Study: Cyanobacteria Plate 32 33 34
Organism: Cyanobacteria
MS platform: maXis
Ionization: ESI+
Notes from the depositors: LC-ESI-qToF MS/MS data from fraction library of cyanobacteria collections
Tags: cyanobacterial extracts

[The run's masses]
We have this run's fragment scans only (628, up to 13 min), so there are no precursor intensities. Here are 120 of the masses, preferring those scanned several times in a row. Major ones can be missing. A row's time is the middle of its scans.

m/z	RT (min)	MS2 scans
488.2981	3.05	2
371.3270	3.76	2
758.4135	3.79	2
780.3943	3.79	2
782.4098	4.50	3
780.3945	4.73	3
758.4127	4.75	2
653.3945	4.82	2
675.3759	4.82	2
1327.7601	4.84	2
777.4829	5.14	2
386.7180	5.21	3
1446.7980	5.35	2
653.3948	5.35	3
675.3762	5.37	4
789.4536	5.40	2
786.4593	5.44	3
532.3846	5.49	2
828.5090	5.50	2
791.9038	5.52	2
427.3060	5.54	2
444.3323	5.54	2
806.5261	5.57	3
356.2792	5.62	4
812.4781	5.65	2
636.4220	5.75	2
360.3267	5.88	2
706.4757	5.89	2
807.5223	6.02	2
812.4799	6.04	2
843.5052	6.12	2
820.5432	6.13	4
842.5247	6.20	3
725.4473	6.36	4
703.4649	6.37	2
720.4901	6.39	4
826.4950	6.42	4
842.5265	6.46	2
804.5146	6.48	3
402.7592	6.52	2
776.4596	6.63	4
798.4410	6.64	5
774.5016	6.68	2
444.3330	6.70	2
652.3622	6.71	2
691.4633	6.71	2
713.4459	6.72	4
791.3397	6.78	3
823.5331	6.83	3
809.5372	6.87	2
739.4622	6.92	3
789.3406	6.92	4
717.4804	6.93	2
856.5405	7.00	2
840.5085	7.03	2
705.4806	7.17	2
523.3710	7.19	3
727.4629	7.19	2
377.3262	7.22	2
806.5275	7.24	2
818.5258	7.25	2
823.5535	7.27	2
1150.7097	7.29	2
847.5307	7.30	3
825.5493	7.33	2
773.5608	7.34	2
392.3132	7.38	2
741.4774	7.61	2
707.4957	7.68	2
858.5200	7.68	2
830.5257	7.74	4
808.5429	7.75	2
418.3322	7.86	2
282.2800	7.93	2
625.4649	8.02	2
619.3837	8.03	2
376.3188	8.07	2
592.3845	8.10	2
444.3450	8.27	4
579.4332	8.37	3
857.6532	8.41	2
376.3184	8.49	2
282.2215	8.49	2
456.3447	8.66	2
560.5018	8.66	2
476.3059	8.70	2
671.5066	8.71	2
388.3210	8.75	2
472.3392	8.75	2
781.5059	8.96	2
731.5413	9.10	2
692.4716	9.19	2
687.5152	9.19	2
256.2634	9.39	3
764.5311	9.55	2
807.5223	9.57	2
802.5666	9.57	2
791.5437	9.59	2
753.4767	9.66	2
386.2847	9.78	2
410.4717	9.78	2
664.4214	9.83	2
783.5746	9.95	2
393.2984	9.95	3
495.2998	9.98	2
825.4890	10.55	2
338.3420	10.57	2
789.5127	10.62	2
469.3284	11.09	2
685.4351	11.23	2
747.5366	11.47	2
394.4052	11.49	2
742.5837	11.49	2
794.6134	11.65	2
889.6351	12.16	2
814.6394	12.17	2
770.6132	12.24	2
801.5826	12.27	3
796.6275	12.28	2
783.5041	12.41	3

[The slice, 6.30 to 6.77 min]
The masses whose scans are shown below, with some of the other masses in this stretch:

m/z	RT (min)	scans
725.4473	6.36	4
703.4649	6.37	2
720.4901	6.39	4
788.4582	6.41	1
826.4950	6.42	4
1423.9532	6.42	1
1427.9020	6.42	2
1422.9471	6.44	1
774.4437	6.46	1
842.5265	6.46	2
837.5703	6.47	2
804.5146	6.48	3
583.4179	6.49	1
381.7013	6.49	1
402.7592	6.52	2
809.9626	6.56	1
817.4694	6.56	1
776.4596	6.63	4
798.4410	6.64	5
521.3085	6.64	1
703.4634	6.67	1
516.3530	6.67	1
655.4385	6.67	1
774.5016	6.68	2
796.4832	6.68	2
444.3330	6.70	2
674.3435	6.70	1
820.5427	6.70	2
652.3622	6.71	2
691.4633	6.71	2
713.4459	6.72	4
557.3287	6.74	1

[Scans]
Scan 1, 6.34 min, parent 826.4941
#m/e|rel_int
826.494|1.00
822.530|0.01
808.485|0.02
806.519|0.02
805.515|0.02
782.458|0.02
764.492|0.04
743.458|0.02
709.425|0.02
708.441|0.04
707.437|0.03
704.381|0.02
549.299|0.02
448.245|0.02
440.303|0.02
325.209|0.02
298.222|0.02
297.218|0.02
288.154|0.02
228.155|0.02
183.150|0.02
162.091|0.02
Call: Losses from the precursor: H2O to 808.485. No confident formula. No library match.

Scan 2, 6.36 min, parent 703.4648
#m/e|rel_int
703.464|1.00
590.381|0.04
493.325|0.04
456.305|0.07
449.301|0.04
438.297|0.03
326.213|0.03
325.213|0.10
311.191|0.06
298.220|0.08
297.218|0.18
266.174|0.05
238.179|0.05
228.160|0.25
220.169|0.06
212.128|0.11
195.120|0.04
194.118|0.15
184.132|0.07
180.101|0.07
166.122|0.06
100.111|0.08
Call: Tentatively C#CCCCC1OC(=O)C(C(C)CC)N(C)C(=O)C2CCCN2C(=O)C(C(C)C)OC(=O)C(C(C)CC)N(C)C(=O)C(C(C)C)NC(=O)C1C or a related isomer (C38H62N4O8, [M+H]+). Class: Peptidomimetics.
Fragment ions: m/z 703.464 precursor; m/z 456.305 C23H42N3O6+; m/z 449.301 C25H41N2O5+; m/z 326.213 C21H28NO2+; m/z 325.213 C17H29N2O4+; m/z 311.191 C11H27N4O6+; m/z 297.218 C16H29N2O3+; m/z 266.174 C15H24NO3+; m/z 228.160 C12H22NO3+; m/z 220.169 C14H22NO+; m/z 212.128 C11H18NO3+; m/z 194.118 C11H16NO2+; m/z 184.132 C10H18NO2+; m/z 180.101 C10H14NO2+; m/z 166.122 C10H16NO+; m/z 100.111 C6H14N+

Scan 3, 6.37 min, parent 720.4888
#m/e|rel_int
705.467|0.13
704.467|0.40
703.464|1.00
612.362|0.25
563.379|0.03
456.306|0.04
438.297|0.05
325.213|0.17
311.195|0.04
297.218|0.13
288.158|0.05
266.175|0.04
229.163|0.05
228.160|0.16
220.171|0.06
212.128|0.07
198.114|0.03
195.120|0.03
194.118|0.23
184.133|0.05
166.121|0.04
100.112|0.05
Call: Elutes with scan 2, and together they fit one molecule, C38H62N4O8, as [M+H]+ there and [M+NH4]+ here. That would make the ion C38H66N5O8+.
Fragment ions: m/z 703.464 C38H63N4O8+; m/z 456.306 C23H42N3O6+; m/z 438.297 C23H40N3O5+; m/z 325.213 C17H29N2O4+; m/z 297.218 C16H29N2O3+; m/z 266.175 C15H24NO3+; m/z 228.160 C12H22NO3+; m/z 220.171 C14H22NO+; m/z 212.128 C11H18NO3+; m/z 194.118 C11H16NO2+; m/z 184.133 C10H18NO2+; m/z 100.112 C6H14N+

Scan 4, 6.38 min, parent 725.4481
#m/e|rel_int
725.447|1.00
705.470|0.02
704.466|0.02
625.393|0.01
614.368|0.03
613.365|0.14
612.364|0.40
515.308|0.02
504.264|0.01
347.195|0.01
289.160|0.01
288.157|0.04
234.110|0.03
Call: Comes out with scan 2, and the two masses fit one molecule, C38H62N4O8, as [M+H]+ there and [M+Na]+ here. The ion is then C38H62N4NaO8+.
Possible structures for C38H62N4O8 [M+Na]+ (probability): C#CCCCC1OC(=O)C(C(C)C)N(C)C(=O)C2CCCN2C(=O)C(C(C)CC)OC(=O)C(C(C)CC)N(C)C(=O)C(C(C)C)NC(=O)C1C (in silico) (7%); C#CCCCCC1OC(=O)C(C(C)C)N(C)C(=O)C2CCCN2C(=O)C(C(C)CC)OC(=O)C(C(C)C)N(C)C(=O)C(C(C)C)NC(=O)C1C (in silico) (6%); not listed (87%)

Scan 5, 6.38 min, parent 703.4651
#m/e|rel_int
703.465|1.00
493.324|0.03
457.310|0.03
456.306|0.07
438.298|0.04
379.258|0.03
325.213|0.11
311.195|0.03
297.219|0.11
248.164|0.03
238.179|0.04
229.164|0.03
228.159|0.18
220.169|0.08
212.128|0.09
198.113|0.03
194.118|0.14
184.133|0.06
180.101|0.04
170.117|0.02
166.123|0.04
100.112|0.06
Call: Tentatively C#CCCCC1OC(=O)C(C(C)CC)N(C)C(=O)C2CCCN2C(=O)C(C(C)C)OC(=O)C(C(C)CC)N(C)C(=O)C(C(C)C)NC(=O)C1C or a related isomer (C38H62N4O8, [M+H]+). Class: Peptidomimetics. This scan alone may not settle the call.
Fragment ions: m/z 703.465 precursor; m/z 456.306 C23H42N3O6+; m/z 379.258 C21H35N2O4+; m/z 325.213 C17H29N2O4+; m/z 311.195 C16H27N2O4+; m/z 297.219 C16H29N2O3+; m/z 248.164 C15H22NO2+; m/z 238.179 C14H24NO2+; m/z 228.159 C12H22NO3+; m/z 220.169 C14H22NO+; m/z 212.128 C11H18NO3+; m/z 198.113 C10H16NO3+; m/z 194.118 C11H16NO2+; m/z 184.133 C10H18NO2+; m/z 180.101 C10H14NO2+; m/z 170.117 C9H16NO2+; m/z 166.123 C10H16NO+; m/z 100.112 C6H14N+

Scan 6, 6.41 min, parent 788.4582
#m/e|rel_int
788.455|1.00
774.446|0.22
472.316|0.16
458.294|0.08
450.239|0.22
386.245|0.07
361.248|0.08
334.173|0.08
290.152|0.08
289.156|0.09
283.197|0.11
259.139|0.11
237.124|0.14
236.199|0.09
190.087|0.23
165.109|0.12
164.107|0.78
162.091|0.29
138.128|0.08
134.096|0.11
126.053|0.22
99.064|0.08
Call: Fragments with one fitting formula: 138.128 C9H16N+, 134.096 C9H12N+. No confident formula. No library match.

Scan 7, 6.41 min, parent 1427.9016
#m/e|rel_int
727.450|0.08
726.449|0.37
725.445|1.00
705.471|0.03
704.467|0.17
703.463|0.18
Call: Elutes with scan 2, and the two masses fit one molecule, C38H62N4O8, as [M+H]+ there and [2M+Na]+ here. The ion is then C76H124N8NaO16+.

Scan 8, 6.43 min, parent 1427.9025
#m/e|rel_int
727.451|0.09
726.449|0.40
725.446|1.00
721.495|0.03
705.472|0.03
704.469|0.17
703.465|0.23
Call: Elutes with scan 2, and together they fit one molecule, C38H62N4O8, as [M+H]+ there and [2M+Na]+ here. So this ion is probably C76H124N8NaO16+.

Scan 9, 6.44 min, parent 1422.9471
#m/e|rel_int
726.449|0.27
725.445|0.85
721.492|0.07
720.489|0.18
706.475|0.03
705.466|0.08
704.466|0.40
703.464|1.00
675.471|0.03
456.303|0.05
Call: Elutes with scan 2, and together they fit one molecule, C38H62N4O8, as [M+H]+ there and [2M+NH4]+ here. That would make the ion C76H128N9O16+.

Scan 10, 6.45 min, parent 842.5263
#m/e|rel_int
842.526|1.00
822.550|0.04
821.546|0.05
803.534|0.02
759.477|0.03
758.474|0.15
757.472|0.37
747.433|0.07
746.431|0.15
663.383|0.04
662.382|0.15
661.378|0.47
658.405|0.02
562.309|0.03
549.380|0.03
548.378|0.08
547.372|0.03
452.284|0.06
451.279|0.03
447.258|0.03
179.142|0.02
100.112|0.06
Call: Likely formula C43H73N5O10 ([M+Na]+, ion C43H73N5NaO10+).
Fragment ions: m/z 842.526 precursor; m/z 100.112 C6H14N+
Possible structures for C43H73N5O10 [M+Na]+ (probability): CCC=C(C)C1OC(=O)C(C)N(C)C(=O)C(C(C)C)NC(=O)CN(C)C(=O)C(CC(C)C)N(C)C(=O)C(C(C)C)NC(=O)C(C(C)C)OC(=O)C(C)=CCC(O)C1C (43%); Aurilide C, CCC=C(C)C1OC(=O)C(C)N(C)C(=O)C(C(C)C)N=C(O)CN(C)C(=O)C(C(C)CC)N(C)C(=O)C(C(C)C)N=C(O)C(C(C)C)OC(=O)C(C)=CCC(O)C1C (24%); not listed (33%)

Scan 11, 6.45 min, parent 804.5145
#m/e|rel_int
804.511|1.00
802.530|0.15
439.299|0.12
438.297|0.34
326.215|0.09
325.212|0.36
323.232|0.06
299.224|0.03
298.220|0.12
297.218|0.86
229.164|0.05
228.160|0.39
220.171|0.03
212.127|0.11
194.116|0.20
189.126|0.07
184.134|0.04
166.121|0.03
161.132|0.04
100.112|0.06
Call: Likely formula C42H69N5O10 ([M+H]+, ion C42H70N5O10+).
Fragment ions: m/z 804.511 precursor; m/z 438.297 C23H40N3O5+; m/z 325.212 C17H29N2O4+; m/z 323.232 C18H31N2O3+; m/z 297.218 C16H29N2O3+; m/z 228.160 C12H22NO3+; m/z 212.127 C11H18NO3+; m/z 189.126 C13H17O+; m/z 184.134 C10H18NO2+; m/z 161.132 C12H17+; m/z 100.112 C6H14N+
Possible structures for C42H69N5O10 [M+H]+ (probability): Viequeamide a, C#CCCCC1OC(=O)C(C(C)O)N=C(O)C(C(C)C)N(C)C(=O)C2CCCN2C(=O)C(C(C)CC)OC(=O)C(C(C)C)N(C)C(=O)C(C(C)C)N=C(O)C1(C)C (44%); C#CCCCC1OC(=O)C(CC)NC(=O)C(C(C)C)N(C)C(=O)C2CCCN2C(=O)C(C(C)CC)OC(=O)C(C(C)C)N(C)C(=O)C(C(C)C)NC(=O)C1(C)CO (in silico) (5%); not listed (51%)

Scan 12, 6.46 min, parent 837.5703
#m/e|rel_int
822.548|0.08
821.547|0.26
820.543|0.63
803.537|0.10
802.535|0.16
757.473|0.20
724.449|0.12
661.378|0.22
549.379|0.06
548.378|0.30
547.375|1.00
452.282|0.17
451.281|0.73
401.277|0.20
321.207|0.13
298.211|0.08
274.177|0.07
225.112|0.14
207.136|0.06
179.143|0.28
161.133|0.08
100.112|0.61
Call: Elutes with scan 10, and together they fit one molecule, C43H73N5O10, as [M+Na]+ there and [M+NH4]+ here. Tentatively CCC=C(C)C1OC(=O)C(C)N(C)C(=O)C(C(C)C)NC(=O)CN(C)C(=O)C(CC(C)C)N(C)C(=O)C(C(C)C)NC(=O)C(C(C)C)OC(=O)C(C)=CCC(O)C1C or a related isomer (C43H73N5O10, [M+NH4]+). This ion alone may not settle the call.
Fragment ions: m/z 820.543 C43H74N5O10+; m/z 803.537 C43H73N5O9+•; m/z 802.535 C43H72N5O9+; m/z 724.449 C36H62N5O10+; m/z 661.378 C36H55NO10+•; m/z 547.375 C31H51N2O6+; m/z 298.211 C15H28N3O3+; m/z 274.177 C12H24N3O4+; m/z 207.136 C9H15N6+; m/z 179.143 C12H19O+; m/z 161.133 C12H17+; m/z 100.112 C6H14N+

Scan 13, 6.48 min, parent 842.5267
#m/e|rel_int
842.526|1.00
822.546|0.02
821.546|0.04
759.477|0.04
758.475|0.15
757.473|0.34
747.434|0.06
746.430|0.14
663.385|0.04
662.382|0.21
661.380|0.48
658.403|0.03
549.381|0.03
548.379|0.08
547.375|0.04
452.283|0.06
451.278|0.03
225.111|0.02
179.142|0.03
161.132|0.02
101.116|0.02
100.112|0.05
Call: Comes out with scan 12, and the two masses fit one molecule, C43H73N5O10, as [M+NH4]+ there and [M+Na]+ here. So this ion is probably C43H73N5NaO10+.
Fragment ions: m/z 842.526 precursor; m/z 100.112 C6H14N+
Possible structures for C43H73N5O10 [M+Na]+ (probability): CCC=C(C)C1OC(=O)C(C)N(C)C(=O)C(C(C)C)NC(=O)CN(C)C(=O)C(CC(C)C)N(C)C(=O)C(C(C)C)NC(=O)C(C(C)C)OC(=O)C(C)=CCC(O)C1C (43%); Aurilide C, CCC=C(C)C1OC(=O)C(C)N(C)C(=O)C(C(C)C)N=C(O)CN(C)C(=O)C(C(C)CC)N(C)C(=O)C(C(C)C)N=C(O)C(C(C)C)OC(=O)C(C)=CCC(O)C1C (24%); not listed (33%)

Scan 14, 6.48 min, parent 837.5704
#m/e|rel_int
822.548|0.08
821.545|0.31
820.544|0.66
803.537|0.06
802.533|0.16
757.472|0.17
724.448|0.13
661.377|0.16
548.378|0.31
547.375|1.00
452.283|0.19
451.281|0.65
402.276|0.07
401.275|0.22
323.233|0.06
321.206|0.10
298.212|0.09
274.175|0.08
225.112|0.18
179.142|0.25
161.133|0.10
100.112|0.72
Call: Elutes with scan 10, and the two masses fit one molecule, C43H73N5O10, as [M+Na]+ there and [M+NH4]+ here. The ion is then C43H77N6O10+.
Fragment ions: m/z 820.544 C43H74N5O10+; m/z 802.533 C43H72N5O9+; m/z 724.448 C36H62N5O10+; m/z 661.377 C36H55NO10+•; m/z 547.375 C31H51N2O6+; m/z 401.275 C19H37N4O5+; m/z 323.233 C18H31N2O3+; m/z 298.212 C15H28N3O3+; m/z 274.175 C12H24N3O4+; m/z 225.112 C12H17O4+; m/z 179.142 C12H19O+; m/z 161.133 C12H17+; m/z 100.112 C6H14N+

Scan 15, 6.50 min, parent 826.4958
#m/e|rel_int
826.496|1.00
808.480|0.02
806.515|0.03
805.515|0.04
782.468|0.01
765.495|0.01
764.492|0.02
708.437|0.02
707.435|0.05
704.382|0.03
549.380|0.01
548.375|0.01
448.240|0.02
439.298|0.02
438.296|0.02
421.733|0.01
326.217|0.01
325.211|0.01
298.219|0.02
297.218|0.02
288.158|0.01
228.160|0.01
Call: Elutes with scan 11, and the two masses fit one molecule, C42H69N5O10, as [M+H]+ there and [M+Na]+ here. That would make the ion C42H69N5NaO10+.
Fragment ions: m/z 826.496 precursor; m/z 808.480 C42H67N5NaO9+; m/z 764.492 C41H67N5NaO7+; m/z 228.160 C12H22NO3+

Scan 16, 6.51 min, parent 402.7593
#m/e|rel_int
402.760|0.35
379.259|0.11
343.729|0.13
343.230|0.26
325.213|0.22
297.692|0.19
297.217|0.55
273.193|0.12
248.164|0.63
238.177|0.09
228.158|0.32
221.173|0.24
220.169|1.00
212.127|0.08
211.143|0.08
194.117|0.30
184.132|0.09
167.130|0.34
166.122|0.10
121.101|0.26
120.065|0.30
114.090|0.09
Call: Fragments with one fitting formula: 121.101 C9H13+, 120.065 C4H10NO3+. No confident formula. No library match.

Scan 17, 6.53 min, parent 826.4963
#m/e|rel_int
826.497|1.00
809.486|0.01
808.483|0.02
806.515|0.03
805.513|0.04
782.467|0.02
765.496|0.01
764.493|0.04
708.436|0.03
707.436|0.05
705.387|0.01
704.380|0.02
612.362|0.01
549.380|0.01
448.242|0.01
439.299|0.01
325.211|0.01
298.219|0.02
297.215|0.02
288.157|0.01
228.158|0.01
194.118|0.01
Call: Comes out with scan 11, and together they fit one molecule, C42H69N5O10, as [M+H]+ there and [M+Na]+ here. So this ion is probably C42H69N5NaO10+.
Fragment ions: m/z 826.497 precursor; m/z 809.486 C42H68N5NaO9+•; m/z 808.483 C42H67N5NaO9+; m/z 764.493 C41H67N5NaO7+; m/z 298.219 C12H29N5NaO2+; m/z 194.118 C11H16NO2+

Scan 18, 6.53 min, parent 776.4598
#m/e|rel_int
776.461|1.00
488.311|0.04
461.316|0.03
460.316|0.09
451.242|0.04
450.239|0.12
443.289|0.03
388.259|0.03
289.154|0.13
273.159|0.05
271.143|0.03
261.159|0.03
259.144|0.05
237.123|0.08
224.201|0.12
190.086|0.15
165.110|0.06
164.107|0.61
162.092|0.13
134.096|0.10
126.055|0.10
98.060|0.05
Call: Fragments with one fitting formula: 164.107 C10H14NO+, 134.096 C9H12N+. No confident formula. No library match.

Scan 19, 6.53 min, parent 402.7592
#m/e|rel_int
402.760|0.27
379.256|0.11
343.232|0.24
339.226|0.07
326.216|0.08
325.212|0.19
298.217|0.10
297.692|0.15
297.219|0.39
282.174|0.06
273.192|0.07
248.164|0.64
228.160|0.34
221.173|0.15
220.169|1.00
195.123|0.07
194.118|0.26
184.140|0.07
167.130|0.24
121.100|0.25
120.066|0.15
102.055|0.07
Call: Fragments with one fitting formula: 120.066 C4H10NO3+, 102.055 C4H8NO2+. No confident formula. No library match.

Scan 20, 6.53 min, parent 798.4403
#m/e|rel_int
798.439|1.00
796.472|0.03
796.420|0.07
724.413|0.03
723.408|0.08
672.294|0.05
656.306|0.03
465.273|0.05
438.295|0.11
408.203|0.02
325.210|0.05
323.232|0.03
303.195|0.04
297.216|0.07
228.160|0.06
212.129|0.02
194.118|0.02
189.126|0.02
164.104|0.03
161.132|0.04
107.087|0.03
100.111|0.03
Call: Losses from the precursor: C2H5NO2 to 723.408. Fragments with one fitting formula: 161.132 C12H17+. No confident formula. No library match.

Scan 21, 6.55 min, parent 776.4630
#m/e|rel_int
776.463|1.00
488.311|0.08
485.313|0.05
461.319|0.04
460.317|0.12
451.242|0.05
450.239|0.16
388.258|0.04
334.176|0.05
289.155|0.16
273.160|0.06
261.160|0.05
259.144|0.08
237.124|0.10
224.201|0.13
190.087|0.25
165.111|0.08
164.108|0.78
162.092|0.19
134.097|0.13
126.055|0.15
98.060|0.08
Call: Fragments with one fitting formula: 164.108 C10H14NO+, 134.097 C9H12N+, 126.055 C6H8NO2+. No confident formula. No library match.

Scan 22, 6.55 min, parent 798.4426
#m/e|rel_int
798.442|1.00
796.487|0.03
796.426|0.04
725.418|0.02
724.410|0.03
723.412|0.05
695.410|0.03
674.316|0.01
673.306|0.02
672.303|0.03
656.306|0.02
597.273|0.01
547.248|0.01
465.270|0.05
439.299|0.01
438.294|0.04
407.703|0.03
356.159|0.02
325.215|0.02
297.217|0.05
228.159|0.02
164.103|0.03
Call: Losses from the precursor: C2H5NO2 to 723.412. No confident formula. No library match.

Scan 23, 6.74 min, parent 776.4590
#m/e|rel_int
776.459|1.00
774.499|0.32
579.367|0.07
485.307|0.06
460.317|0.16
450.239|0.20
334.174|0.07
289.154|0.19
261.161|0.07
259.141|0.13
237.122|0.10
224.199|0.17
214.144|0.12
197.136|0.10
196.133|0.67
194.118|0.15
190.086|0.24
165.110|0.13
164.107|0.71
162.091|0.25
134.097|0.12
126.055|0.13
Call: Fragments with one fitting formula: 134.097 C9H12N+. No confident formula. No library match.

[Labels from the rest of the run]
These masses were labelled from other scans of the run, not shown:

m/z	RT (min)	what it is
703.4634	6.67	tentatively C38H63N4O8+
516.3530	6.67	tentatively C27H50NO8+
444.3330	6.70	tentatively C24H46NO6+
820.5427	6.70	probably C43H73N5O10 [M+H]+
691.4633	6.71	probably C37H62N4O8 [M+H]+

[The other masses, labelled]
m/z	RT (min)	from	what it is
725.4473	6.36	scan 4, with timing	probably [M+Na]+ of the molecule that gives 703.4649 (C38H62N4O8)
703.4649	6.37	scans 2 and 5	tentatively C#CCCCC1OC(=O)C(C(C)CC)N(C)C(=O)C2CCCN2C(=O)C(C(C)C)OC(=O)C(C(C)CC)N(C)C(=O)C(C(C)C)NC(=O)C1C or an isomer, C38H62N4O8 [M+H]+
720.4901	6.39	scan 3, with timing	probably [M+NH4]+ of the molecule that gives 703.4649 (C38H62N4O8)
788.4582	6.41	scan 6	no label
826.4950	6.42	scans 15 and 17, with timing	probably [M+Na]+ of the molecule that gives 804.5146 (C42H69N5O10)
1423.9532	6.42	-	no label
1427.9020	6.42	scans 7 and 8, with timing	probably [2M+Na]+ of the molecule that gives 703.4649 (C38H62N4O8)
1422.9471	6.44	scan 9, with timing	probably [2M+NH4]+ of the molecule that gives 703.4649 (C38H62N4O8)
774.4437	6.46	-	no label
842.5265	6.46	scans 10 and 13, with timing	probably [M+Na]+ of the molecule that gives 837.5703 (C43H73N5O10)
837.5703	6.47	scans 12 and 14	tentatively CCC=C(C)C1OC(=O)C(C)N(C)C(=O)C(C(C)C)NC(=O)CN(C)C(=O)C(CC(C)C)N(C)C(=O)C(C(C)C)NC(=O)C(C(C)C)OC(=O)C(C)=CCC(O)C1C or an isomer, C43H73N5O10 [M+NH4]+
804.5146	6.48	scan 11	probably C42H69N5O10 [M+H]+
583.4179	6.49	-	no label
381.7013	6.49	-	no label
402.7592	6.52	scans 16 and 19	no label
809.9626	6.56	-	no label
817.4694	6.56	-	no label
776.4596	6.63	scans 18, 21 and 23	no label
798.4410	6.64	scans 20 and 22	no label
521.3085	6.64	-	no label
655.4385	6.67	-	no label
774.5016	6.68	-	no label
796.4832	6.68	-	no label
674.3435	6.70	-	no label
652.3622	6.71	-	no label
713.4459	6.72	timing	probably [M+Na]+ of the molecule that gives 691.4633 (C37H62N4O8)
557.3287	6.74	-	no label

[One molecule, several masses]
- At 6.37 min, 5 masses probably come from one molecule, tentatively C#CCCCC1OC(=O)C(C(C)CC)N(C)C(=O)C2CCCN2C(=O)C(C(C)C)OC(=O)C(C(C)CC)N(C)C(=O)C(C(C)C)NC(=O)C1C or an isomer (C38H62N4O8): 703.4649 [M+H]+, 725.4473 [M+Na]+, 720.4901 [M+NH4]+, 1427.9020 [2M+Na]+ and 1422.9471 [2M+NH4]+.
- At 6.47 min, 2 masses probably come from one molecule, tentatively CCC=C(C)C1OC(=O)C(C)N(C)C(=O)C(C(C)C)NC(=O)CN(C)C(=O)C(CC(C)C)N(C)C(=O)C(C(C)C)NC(=O)C(C(C)C)OC(=O)C(C)=CCC(O)C1C or an isomer (C43H73N5O10): 837.5703 [M+NH4]+ and 842.5265 [M+Na]+.
- At 6.48 min, 2 masses probably come from one molecule, C42H69N5O10: 804.5146 [M+H]+ and 826.4950 [M+Na]+.
- At 6.71 min, 2 masses probably come from one molecule, C37H62N4O8: 691.4633 [M+H]+ and 713.4459 [M+Na]+.